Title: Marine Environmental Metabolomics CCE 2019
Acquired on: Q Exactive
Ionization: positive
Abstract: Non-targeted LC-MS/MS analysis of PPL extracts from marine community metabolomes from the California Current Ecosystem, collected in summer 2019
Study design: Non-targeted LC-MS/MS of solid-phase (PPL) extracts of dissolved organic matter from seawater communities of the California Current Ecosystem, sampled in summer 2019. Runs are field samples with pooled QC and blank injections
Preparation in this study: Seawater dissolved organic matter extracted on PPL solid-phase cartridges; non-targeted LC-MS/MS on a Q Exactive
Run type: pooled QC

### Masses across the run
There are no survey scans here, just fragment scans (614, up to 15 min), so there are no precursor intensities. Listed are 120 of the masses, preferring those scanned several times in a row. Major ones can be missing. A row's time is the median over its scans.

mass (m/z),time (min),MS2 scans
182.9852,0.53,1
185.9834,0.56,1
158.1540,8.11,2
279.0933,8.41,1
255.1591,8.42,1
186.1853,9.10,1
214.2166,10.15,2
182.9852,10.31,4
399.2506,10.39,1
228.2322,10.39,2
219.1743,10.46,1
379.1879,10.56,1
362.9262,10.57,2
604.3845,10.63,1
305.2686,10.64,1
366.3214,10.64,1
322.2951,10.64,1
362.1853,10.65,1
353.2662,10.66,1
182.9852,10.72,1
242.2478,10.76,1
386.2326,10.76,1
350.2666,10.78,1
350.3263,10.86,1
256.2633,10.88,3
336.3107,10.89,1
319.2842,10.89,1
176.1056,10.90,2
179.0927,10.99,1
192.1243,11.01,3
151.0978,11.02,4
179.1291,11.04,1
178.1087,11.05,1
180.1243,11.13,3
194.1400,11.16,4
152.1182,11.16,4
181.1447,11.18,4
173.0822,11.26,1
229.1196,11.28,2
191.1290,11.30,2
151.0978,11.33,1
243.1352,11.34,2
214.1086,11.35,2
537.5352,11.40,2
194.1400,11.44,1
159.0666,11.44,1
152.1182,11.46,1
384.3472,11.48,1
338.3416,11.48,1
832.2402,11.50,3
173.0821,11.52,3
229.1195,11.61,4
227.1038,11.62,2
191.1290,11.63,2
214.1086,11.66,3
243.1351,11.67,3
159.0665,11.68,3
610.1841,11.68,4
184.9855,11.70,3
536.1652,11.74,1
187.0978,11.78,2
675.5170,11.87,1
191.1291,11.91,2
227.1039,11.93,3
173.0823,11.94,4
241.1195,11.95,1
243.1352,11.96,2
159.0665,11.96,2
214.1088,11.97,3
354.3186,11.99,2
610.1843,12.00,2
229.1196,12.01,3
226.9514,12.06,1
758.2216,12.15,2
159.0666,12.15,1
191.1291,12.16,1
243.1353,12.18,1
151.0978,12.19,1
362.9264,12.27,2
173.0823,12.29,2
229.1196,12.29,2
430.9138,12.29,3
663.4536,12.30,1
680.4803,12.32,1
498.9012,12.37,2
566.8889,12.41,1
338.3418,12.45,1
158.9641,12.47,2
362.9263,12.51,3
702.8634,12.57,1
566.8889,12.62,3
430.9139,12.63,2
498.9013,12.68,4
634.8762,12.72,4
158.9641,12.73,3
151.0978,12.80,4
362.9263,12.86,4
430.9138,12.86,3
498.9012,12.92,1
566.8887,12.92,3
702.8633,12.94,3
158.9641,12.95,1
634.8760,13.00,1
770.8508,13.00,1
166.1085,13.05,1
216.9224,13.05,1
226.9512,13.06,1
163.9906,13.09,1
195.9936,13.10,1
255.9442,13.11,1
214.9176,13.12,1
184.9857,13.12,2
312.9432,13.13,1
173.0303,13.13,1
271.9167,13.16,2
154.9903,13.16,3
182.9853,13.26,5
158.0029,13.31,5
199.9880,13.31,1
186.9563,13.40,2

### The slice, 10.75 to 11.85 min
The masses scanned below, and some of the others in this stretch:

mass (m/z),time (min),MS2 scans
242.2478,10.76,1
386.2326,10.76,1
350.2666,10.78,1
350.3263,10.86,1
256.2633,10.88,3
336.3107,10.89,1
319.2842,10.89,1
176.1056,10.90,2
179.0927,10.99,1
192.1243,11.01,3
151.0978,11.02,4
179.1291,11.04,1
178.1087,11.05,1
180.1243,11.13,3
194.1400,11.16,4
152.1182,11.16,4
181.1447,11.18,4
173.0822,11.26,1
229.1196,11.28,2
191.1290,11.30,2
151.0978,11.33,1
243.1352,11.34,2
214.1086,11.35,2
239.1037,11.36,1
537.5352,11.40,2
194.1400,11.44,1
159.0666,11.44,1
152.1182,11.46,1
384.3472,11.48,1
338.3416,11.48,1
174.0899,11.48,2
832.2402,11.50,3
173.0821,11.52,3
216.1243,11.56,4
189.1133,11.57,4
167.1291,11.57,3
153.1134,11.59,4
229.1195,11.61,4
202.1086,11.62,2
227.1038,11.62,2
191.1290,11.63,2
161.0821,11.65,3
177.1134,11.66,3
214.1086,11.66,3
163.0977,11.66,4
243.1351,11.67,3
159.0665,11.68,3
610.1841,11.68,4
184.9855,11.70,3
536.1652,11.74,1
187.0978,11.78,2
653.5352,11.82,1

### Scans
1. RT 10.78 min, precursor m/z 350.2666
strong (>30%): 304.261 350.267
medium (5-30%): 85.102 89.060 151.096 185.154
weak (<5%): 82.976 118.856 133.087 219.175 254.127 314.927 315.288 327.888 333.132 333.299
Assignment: Tentative composition C19H37NNaO3+. This ion alone may not settle the call.
Assigned peaks: 85.102: C6H13+; 185.154: C11H21O2+ (C8H16NNaO lost); 304.261: C18H35NNaO+ (CH2O2 lost); 350.267: C19H37NNaO3+ (precursor)

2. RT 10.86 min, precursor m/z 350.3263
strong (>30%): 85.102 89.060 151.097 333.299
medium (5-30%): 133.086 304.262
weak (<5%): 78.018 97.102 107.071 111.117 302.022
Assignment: [M+NH4]+ of C19H40O4; a weak lead is 2-[2-(2-tridecoxyethoxy)ethoxy]ethanol, CCCCCCCCCCCCCOCCOCCOCCO or something close to it. Class: Organooxygen compounds.
Assigned peaks: 85.102: C6H13+; 151.097: C6H15O4+ (C13H29N lost)

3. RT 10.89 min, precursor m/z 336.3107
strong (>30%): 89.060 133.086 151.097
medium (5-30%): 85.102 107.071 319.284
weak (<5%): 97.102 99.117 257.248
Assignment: [M+NH4]+ of C18H38O4; probably Triethylene Glycol Monododecyl Ether, CCCCCCCCCCCCOCCOCCOCCO or a near isomer. Class: Organooxygen compounds.
Assigned peaks: 85.102: C6H13+; 107.071: C4H11O3+; 151.097: C6H15O4+ (C12H27N lost); 319.284: C18H39O4+ (NH3 lost)

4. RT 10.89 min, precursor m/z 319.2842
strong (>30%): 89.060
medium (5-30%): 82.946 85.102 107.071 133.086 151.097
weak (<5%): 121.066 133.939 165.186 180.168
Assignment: Elutes with scan 3, and together they fit one molecule, C18H38O4, as [M+NH4]+ there and [M+H]+ here. [M+H]+ of C18H38O4; probably Triethylene Glycol Monododecyl Ether, CCCCCCCCCCCCOCCOCCOCCO or a near isomer. Class: Organooxygen compounds.
Assigned peaks: 85.102: C6H13+; 107.071: C4H11O3+; 151.097: C6H15O4+ (C12H24 lost)

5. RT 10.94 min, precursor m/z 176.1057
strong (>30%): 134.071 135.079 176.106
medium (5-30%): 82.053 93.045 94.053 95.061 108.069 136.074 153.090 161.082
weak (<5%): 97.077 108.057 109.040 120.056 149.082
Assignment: Small ions: 134.071 C7H8N3+.

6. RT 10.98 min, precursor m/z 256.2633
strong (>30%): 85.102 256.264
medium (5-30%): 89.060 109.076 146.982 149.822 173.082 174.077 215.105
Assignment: Ion formula C16H34NO+; adduct and structure open.

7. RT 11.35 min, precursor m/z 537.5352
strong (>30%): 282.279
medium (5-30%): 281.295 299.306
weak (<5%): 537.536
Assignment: [M+H]+ of C34H68N2O2; probably N-[2-(hexadecanoylamino)ethyl]hexadecanamide, CCCCCCCCCCCCCCCC(=O)NCCNC(=O)CCCCCCCCCCCCCCC or a near isomer. Class: Fatty Acyls.
Assigned peaks: 281.295: C18H37N2+; 282.279: C18H36NO+; 299.306: C18H39N2O+; 537.536: C34H69N2O2+ (precursor)

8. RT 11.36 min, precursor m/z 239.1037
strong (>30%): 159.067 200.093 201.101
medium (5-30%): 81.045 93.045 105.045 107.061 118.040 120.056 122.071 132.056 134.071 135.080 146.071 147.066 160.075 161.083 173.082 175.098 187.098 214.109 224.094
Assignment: Small ions: 161.083 C8H9N4+, 159.067 C8H7N4+, 132.056 C7H6N3+, 122.071 C6H8N3+, 118.040 C6H4N3+, 107.061 C6H7N2+, 105.045 C6H5N2+, 93.045 C5H5N2+, 81.045 C4H5N2+. Candidate ion formulas, none certain: C12H11N6+, score 0.39.

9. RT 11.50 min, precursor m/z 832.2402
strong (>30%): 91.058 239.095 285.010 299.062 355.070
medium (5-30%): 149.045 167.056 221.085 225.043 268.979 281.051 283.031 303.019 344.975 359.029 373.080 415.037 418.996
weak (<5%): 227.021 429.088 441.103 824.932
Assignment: Reads as siloxane background ion.

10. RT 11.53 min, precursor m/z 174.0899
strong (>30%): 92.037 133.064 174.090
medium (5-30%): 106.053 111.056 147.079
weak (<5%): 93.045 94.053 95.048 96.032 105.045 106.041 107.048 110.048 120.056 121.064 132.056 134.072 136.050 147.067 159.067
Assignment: Mass differences fit HCN to 147.079. Small ions: 147.067 C7H7N4+, 134.072 C7H8N3+, 132.056 C7H6N3+.

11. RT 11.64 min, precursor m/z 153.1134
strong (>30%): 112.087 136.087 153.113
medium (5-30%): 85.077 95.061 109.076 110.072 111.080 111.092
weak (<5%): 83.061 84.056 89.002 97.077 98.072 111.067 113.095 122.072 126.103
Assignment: Ion formula C7H13N4+; adduct and structure open.
Assigned peaks: 85.077: C4H9N2+ (C3H4N2 lost); 95.061: C5H7N2+ (C2H6N2 lost); 109.076: C6H9N2+ (CH4N2 lost); 110.072: C5H8N3+ (C2H5N lost); 111.092: C6H11N2+ (CH2N2 lost); 112.087: C5H10N3+ (C2H3N lost); 126.103: C6H12N3+ (HCN lost); 136.087: C7H10N3+ (NH3 lost); 153.113: C7H13N4+ (precursor)

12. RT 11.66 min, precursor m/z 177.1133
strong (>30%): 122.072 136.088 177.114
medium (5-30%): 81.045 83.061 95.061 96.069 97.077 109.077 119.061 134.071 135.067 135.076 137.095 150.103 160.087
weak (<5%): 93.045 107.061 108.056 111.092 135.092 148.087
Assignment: Ion formula C9H13N4+; adduct and structure open.
Assigned peaks: 81.045: C4H5N2+ (C5H8N2 lost); 83.061: C4H7N2+ (C5H6N2 lost); 93.045: C5H5N2+ (C4H8N2 lost); 95.061: C5H7N2+ (C4H6N2 lost); 97.077: C5H9N2+ (C4H4N2 lost); 107.061: C6H7N2+ (C3H6N2 lost); 108.056: C5H6N3+ (C4H7N lost); 109.077: C6H9N2+ (C3H4N2 lost); 111.092: C6H11N2+ (C3H2N2 lost); 119.061: C7H7N2+ (C2H6N2 lost); 122.072: C6H8N3+ (C3H5N lost); 134.071: C7H8N3+ (C2H5N lost); 135.067: C6H7N4+ (C3H6 lost); 135.092: C8H11N2+ (CH2N2 lost); 136.088: C7H10N3+ (C2H3N lost); 137.095: C7H11N3+•; 148.087: C8H10N3+ (CH3N lost); 150.103: C8H12N3+ (HCN lost); 160.087: C9H10N3+ (NH3 lost); 177.114: C9H13N4+ (precursor)

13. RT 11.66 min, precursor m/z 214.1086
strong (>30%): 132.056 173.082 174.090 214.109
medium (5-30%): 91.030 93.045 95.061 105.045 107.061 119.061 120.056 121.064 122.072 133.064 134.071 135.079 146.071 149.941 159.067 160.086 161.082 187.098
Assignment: Ion formula C11H12N5+; adduct and structure open.
Assigned peaks: 91.030: C5H3N2+ (C6H9N3 lost); 93.045: C5H5N2+ (C6H7N3 lost); 95.061: C5H7N2+ (C6H5N3 lost); 105.045: C6H5N2+ (C5H7N3 lost); 107.061: C6H7N2+ (C5H5N3 lost); 119.061: C7H7N2+ (C4H5N3 lost); 120.056: C6H6N3+ (C5H6N2 lost); 122.072: C6H8N3+ (C5H4N2 lost); 132.056: C7H6N3+ (C4H6N2 lost); 134.071: C7H8N3+ (C4H4N2 lost); 146.071: C8H8N3+ (C3H4N2 lost); 159.067: C8H7N4+ (C3H5N lost); 161.082: C8H9N4+ (C3H3N lost); 173.082: C9H9N4+ (C2H3N lost); 174.090: C9H10N4+•; 187.098: C10H11N4+ (HCN lost); 214.109: C11H12N5+ (precursor)

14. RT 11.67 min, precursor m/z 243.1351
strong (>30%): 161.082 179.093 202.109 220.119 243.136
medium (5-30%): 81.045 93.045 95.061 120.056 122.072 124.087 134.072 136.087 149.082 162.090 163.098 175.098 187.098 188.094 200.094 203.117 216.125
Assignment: Ion formula C12H15N6+; adduct and structure open. This ion alone may not settle the call.
Assigned peaks: 81.045: C4H5N2+ (C8H10N4 lost); 93.045: C5H5N2+ (C7H10N4 lost); 95.061: C5H7N2+ (C7H8N4 lost); 120.056: C6H6N3+ (C6H9N3 lost); 122.072: C6H8N3+ (C6H7N3 lost); 124.087: C6H10N3+ (C6H5N3 lost); 134.072: C7H8N3+ (C5H7N3 lost); 136.087: C7H10N3+ (C5H5N3 lost); 149.082: C7H9N4+ (C5H6N2 lost); 161.082: C8H9N4+ (C4H6N2 lost); 163.098: C8H11N4+ (C4H4N2 lost); 175.098: C9H11N4+ (C3H4N2 lost); 187.098: C10H11N4+ (C2H4N2 lost); 188.094: C9H10N5+ (C3H5N lost); 200.094: C10H10N5+ (C2H5N lost); 202.109: C10H12N5+ (C2H3N lost); 216.125: C11H14N5+ (HCN lost); 243.136: C12H15N6+ (precursor)

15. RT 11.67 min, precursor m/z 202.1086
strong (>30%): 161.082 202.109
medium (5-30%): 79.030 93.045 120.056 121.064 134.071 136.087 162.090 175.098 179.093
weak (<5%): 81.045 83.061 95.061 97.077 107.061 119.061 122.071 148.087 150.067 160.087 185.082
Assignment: Ion formula C10H12N5+; adduct and structure open.
Assigned peaks: 79.030: C4H3N2+ (C6H9N3 lost); 93.045: C5H5N2+ (C5H7N3 lost); 95.061: C5H7N2+ (C5H5N3 lost); 107.061: C6H7N2+ (C4H5N3 lost); 120.056: C6H6N3+ (C4H6N2 lost); 122.071: C6H8N3+ (C4H4N2 lost); 134.071: C7H8N3+ (C3H4N2 lost); 136.087: C7H10N3+ (C3H2N2 lost); 161.082: C8H9N4+ (C2H3N lost); 162.090: C8H10N4+•; 175.098: C9H11N4+ (HCN lost); 202.109: C10H12N5+ (precursor)

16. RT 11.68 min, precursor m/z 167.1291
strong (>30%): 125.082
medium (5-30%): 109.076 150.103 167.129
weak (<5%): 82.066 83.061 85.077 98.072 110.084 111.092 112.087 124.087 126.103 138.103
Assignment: C8H15N4+; most likely C8H14N4 as [M+H]+. No structure assigned.
Assigned peaks: 109.076: C6H9N2+ (C2H6N2 lost); 124.087: C6H10N3+ (C2H5N lost); 125.082: C5H9N4+ (C3H6 lost); 126.103: C6H12N3+ (C2H3N lost); 150.103: C8H12N3+ (NH3 lost); 167.129: C8H15N4+ (precursor)

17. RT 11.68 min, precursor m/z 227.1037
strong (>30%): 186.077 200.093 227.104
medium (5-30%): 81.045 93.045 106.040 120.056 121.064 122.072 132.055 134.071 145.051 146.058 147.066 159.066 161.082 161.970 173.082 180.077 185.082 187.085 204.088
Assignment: Tentative composition C11H11N6+.
Assigned peaks: 81.045: C4H5N2+ (C7H6N4 lost); 93.045: C5H5N2+ (C6H6N4 lost); 106.040: C5H4N3+ (C6H7N3 lost); 120.056: C6H6N3+ (C5H5N3 lost); 121.064: C6H7N3+•; 122.072: C6H8N3+ (C5H3N3 lost); 132.055: C7H6N3+ (C4H5N3 lost); 134.071: C7H8N3+ (C4H3N3 lost); 145.051: C7H5N4+ (C4H6N2 lost); 146.058: C7H6N4+•; 147.066: C7H7N4+ (C4H4N2 lost); 159.066: C8H7N4+ (C3H4N2 lost); 161.082: C8H9N4+ (C3H2N2 lost); 173.082: C9H9N4+ (C2H2N2 lost); 185.082: C10H9N4+ (CH2N2 lost); 186.077: C9H8N5+ (C2H3N lost); 200.093: C10H10N5+ (HCN lost); 227.104: C11H11N6+ (precursor)

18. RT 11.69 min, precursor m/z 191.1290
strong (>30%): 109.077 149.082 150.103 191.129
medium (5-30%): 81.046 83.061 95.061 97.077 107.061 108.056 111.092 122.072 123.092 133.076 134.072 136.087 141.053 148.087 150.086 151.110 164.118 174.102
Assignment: Ion formula C10H15N4+; adduct and structure open.
Assigned peaks: 81.046: C4H5N2+ (C6H10N2 lost); 83.061: C4H7N2+ (C6H8N2 lost); 95.061: C5H7N2+ (C5H8N2 lost); 97.077: C5H9N2+ (C5H6N2 lost); 107.061: C6H7N2+ (C4H8N2 lost); 108.056: C5H6N3+ (C5H9N lost); 109.077: C6H9N2+ (C4H6N2 lost); 111.092: C6H11N2+ (C4H4N2 lost); 122.072: C6H8N3+ (C4H7N lost); 123.092: C7H11N2+ (C3H4N2 lost); 133.076: C8H9N2+ (C2H6N2 lost); 134.072: C7H8N3+ (C3H7N lost); 136.087: C7H10N3+ (C3H5N lost); 148.087: C8H10N3+ (C2H5N lost); 149.082: C7H9N4+ (C3H6 lost); 150.103: C8H12N3+ (C2H3N lost); 151.110: C8H13N3+•; 164.118: C9H14N3+ (HCN lost); 174.102: C10H12N3+ (NH3 lost); 191.129: C10H15N4+ (precursor)

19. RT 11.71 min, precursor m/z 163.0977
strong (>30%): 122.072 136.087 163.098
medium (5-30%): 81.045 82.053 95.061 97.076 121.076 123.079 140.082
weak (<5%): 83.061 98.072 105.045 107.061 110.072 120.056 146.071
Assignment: Ion formula C8H11N4+; adduct and structure open.
Assigned peaks: 81.045: C4H5N2+ (C4H6N2 lost); 95.061: C5H7N2+ (C3H4N2 lost); 97.076: C5H9N2+ (C3H2N2 lost); 121.076: C7H9N2+ (CH2N2 lost); 122.072: C6H8N3+ (C2H3N lost); 123.079: C6H9N3+•; 136.087: C7H10N3+ (HCN lost); 146.071: C8H8N3+ (NH3 lost); 163.098: C8H11N4+ (precursor)

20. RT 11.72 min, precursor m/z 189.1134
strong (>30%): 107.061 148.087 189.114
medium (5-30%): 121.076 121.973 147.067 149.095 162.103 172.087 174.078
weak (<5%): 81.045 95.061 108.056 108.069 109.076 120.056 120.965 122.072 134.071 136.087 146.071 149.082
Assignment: Ion formula C10H13N4+; adduct and structure open.
Assigned peaks: 107.061: C6H7N2+ (C4H6N2 lost); 109.076: C6H9N2+ (C4H4N2 lost); 121.076: C7H9N2+ (C3H4N2 lost); 122.072: C6H8N3+ (C4H5N lost); 134.071: C7H8N3+ (C3H5N lost); 147.067: C7H7N4+ (C3H6 lost); 148.087: C8H10N3+ (C2H3N lost); 162.103: C9H12N3+ (HCN lost); 172.087: C10H10N3+ (NH3 lost); 189.114: C10H13N4+ (precursor)

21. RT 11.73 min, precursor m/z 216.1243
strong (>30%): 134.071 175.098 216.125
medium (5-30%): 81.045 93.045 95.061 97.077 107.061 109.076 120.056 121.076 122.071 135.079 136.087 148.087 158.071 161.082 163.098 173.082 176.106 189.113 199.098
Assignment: Ion formula C11H14N5+; adduct and structure open.
Assigned peaks: 81.045: C4H5N2+ (C7H9N3 lost); 93.045: C5H5N2+ (C6H9N3 lost); 95.061: C5H7N2+ (C6H7N3 lost); 97.077: C5H9N2+ (C6H5N3 lost); 107.061: C6H7N2+ (C5H7N3 lost); 109.076: C6H9N2+ (C5H5N3 lost); 120.056: C6H6N3+ (C5H8N2 lost); 121.076: C7H9N2+ (C4H5N3 lost); 122.071: C6H8N3+ (C5H6N2 lost); 134.071: C7H8N3+ (C4H6N2 lost); 135.079: C7H9N3+•; 136.087: C7H10N3+ (C4H4N2 lost); 148.087: C8H10N3+ (C3H4N2 lost); 158.071: C9H8N3+ (C2H6N2 lost); 161.082: C8H9N4+ (C3H5N lost); 163.098: C8H11N4+ (C3H3N lost); 173.082: C9H9N4+ (C2H5N lost); 175.098: C9H11N4+ (C2H3N lost); 176.106: C9H12N4+•; 189.113: C10H13N4+ (HCN lost); 199.098: C11H11N4+ (NH3 lost); 216.125: C11H14N5+ (precursor)

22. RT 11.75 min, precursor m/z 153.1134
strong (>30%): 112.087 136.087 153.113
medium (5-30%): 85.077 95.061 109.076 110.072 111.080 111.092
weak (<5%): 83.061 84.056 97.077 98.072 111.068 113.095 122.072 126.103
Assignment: Ion formula C7H13N4+; adduct and structure open.
Assigned peaks: 85.077: C4H9N2+ (C3H4N2 lost); 95.061: C5H7N2+ (C2H6N2 lost); 97.077: C5H9N2+ (C2H4N2 lost); 109.076: C6H9N2+ (CH4N2 lost); 110.072: C5H8N3+ (C2H5N lost); 111.092: C6H11N2+ (CH2N2 lost); 112.087: C5H10N3+ (C2H3N lost); 126.103: C6H12N3+ (HCN lost); 136.087: C7H10N3+ (NH3 lost); 153.113: C7H13N4+ (precursor)

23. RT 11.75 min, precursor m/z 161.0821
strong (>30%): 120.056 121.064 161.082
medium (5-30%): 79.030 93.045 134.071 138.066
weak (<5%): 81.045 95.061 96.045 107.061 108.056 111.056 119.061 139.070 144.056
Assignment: Ion formula C8H9N4+; adduct and structure open.
Assigned peaks: 79.030: C4H3N2+ (C4H6N2 lost); 93.045: C5H5N2+ (C3H4N2 lost); 95.061: C5H7N2+ (C3H2N2 lost); 107.061: C6H7N2+ (C2H2N2 lost); 119.061: C7H7N2+ (CH2N2 lost); 120.056: C6H6N3+ (C2H3N lost); 121.064: C6H7N3+•; 134.071: C7H8N3+ (HCN lost); 161.082: C8H9N4+ (precursor)

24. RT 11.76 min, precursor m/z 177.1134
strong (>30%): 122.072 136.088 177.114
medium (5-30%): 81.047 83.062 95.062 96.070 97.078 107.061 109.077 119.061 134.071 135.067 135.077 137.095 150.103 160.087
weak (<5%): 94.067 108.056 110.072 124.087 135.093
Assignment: Ion formula C9H13N4+; adduct and structure open.
Assigned peaks: 107.061: C6H7N2+ (C3H6N2 lost); 108.056: C5H6N3+ (C4H7N lost); 109.077: C6H9N2+ (C3H4N2 lost); 110.072: C5H8N3+ (C4H5N lost); 119.061: C7H7N2+ (C2H6N2 lost); 122.072: C6H8N3+ (C3H5N lost); 124.087: C6H10N3+ (C3H3N lost); 134.071: C7H8N3+ (C2H5N lost); 135.067: C6H7N4+ (C3H6 lost); 135.093: C8H11N2+ (CH2N2 lost); 136.088: C7H10N3+ (C2H3N lost); 137.095: C7H11N3+•; 150.103: C8H12N3+ (HCN lost); 160.087: C9H10N3+ (NH3 lost); 177.114: C9H13N4+ (precursor)

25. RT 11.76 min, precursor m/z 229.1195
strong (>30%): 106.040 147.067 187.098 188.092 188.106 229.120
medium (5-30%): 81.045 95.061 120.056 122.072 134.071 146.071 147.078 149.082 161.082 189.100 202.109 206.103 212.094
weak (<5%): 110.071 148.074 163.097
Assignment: Tentative composition C11H13N6+.
Assigned peaks: 81.045: C4H5N2+ (C7H8N4 lost); 95.061: C5H7N2+ (C6H6N4 lost); 106.040: C5H4N3+ (C6H9N3 lost); 110.071: C5H8N3+ (C6H5N3 lost); 120.056: C6H6N3+ (C5H7N3 lost); 122.072: C6H8N3+ (C5H5N3 lost); 134.071: C7H8N3+ (C4H5N3 lost); 146.071: C8H8N3+ (C3H5N3 lost); 147.067: C7H7N4+ (C4H6N2 lost); 149.082: C7H9N4+ (C4H4N2 lost); 161.082: C8H9N4+ (C3H4N2 lost); 163.097: C8H11N4+ (C3H2N2 lost); 187.098: C10H11N4+ (CH2N2 lost); 188.106: C10H12N4+•; 202.109: C10H12N5+ (HCN lost); 212.094: C11H10N5+ (NH3 lost); 229.120: C11H13N6+ (precursor)

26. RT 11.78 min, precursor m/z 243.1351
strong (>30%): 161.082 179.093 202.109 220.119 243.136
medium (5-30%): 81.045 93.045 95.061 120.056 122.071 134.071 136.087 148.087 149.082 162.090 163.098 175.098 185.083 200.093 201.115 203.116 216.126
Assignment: Ion formula C12H15N6+; adduct and structure open. This ion alone may not settle the call.
Assigned peaks: 81.045: C4H5N2+ (C8H10N4 lost); 93.045: C5H5N2+ (C7H10N4 lost); 95.061: C5H7N2+ (C7H8N4 lost); 120.056: C6H6N3+ (C6H9N3 lost); 122.071: C6H8N3+ (C6H7N3 lost); 134.071: C7H8N3+ (C5H7N3 lost); 136.087: C7H10N3+ (C5H5N3 lost); 148.087: C8H10N3+ (C4H5N3 lost); 149.082: C7H9N4+ (C5H6N2 lost); 161.082: C8H9N4+ (C4H6N2 lost); 163.098: C8H11N4+ (C4H4N2 lost); 175.098: C9H11N4+ (C3H4N2 lost); 185.083: C10H9N4+ (C2H6N2 lost); 200.093: C10H10N5+ (C2H5N lost); 201.115: C11H13N4+ (CH2N2 lost); 202.109: C10H12N5+ (C2H3N lost); 216.126: C11H14N5+ (HCN lost); 243.136: C12H15N6+ (precursor)

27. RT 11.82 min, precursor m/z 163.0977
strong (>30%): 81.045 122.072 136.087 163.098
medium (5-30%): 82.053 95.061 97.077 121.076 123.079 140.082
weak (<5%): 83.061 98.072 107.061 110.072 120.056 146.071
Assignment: Ion formula C8H11N4+; adduct and structure open.
Assigned peaks: 81.045: C4H5N2+ (C4H6N2 lost); 95.061: C5H7N2+ (C3H4N2 lost); 97.077: C5H9N2+ (C3H2N2 lost); 121.076: C7H9N2+ (CH2N2 lost); 122.072: C6H8N3+ (C2H3N lost); 123.079: C6H9N3+•; 136.087: C7H10N3+ (HCN lost); 146.071: C8H8N3+ (NH3 lost); 163.098: C8H11N4+ (precursor)

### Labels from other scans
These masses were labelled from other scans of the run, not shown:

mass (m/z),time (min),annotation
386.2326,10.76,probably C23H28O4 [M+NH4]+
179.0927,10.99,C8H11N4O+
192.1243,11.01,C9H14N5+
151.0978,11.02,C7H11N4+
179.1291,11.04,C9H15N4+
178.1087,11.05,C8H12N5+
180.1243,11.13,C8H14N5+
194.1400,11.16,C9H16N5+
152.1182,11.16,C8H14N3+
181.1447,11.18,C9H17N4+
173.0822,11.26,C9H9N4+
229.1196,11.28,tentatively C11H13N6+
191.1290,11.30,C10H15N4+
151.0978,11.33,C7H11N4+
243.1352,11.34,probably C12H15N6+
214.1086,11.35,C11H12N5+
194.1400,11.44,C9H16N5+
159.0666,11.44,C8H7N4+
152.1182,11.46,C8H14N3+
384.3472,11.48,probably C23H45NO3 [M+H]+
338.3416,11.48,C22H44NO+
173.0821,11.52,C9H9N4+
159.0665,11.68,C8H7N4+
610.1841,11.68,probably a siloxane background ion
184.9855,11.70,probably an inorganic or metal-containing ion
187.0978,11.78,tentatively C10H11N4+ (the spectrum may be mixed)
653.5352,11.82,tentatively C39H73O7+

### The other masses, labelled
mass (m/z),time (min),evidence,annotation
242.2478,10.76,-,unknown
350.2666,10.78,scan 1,tentatively C19H37NNaO3+
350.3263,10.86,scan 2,"tentatively 2-[2-(2-tridecoxyethoxy)ethoxy]ethanol or an isomer, C19H40O4 [M+NH4]+, usually a lab contaminant"
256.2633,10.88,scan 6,probably C16H34NO+
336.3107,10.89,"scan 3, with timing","probably [M+NH4]+ of the molecule that gives 319.2842 (likely Triethylene Glycol Monododecyl Ether or an isomer), usually a lab contaminant"
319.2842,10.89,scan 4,"likely Triethylene Glycol Monododecyl Ether or an isomer, C18H38O4 [M+H]+, usually a lab contaminant"
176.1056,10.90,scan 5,unknown
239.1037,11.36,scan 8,unknown
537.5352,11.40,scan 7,"likely N-[2-(hexadecanoylamino)ethyl]hexadecanamide or an isomer, C34H68N2O2 [M+H]+, usually a lab contaminant"
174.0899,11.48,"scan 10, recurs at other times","unknown (perhaps background, or a peak's tail)"
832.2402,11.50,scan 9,probably a siloxane background ion
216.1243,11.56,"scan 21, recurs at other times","C11H14N5+ (perhaps background, or a peak's tail)"
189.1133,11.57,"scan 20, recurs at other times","C10H13N4+ (perhaps background, or a peak's tail)"
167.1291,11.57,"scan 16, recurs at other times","probably C8H14N4 [M+H]+ (perhaps background, or a peak's tail)"
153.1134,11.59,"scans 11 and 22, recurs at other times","C7H13N4+ (perhaps background, or a peak's tail)"
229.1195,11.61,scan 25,tentatively C11H13N6+
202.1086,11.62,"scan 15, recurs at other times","C10H12N5+ (perhaps background, or a peak's tail)"
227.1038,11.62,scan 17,tentatively C11H11N6+
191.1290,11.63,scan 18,C10H15N4+
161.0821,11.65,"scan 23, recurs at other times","C8H9N4+ (perhaps background, or a peak's tail)"
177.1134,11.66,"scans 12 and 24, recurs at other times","C9H13N4+ (perhaps background, or a peak's tail)"
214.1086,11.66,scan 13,C11H12N5+
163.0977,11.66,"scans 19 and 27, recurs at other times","C8H11N4+ (perhaps background, or a peak's tail)"
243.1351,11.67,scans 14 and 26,probably C12H15N6+
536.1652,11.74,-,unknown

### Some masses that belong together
- At 10.89 min, 2 masses probably come from one molecule, likely Triethylene Glycol Monododecyl Ether or an isomer (C18H38O4), usually a lab contaminant: 319.2842 [M+H]+ and 336.3107 [M+NH4]+.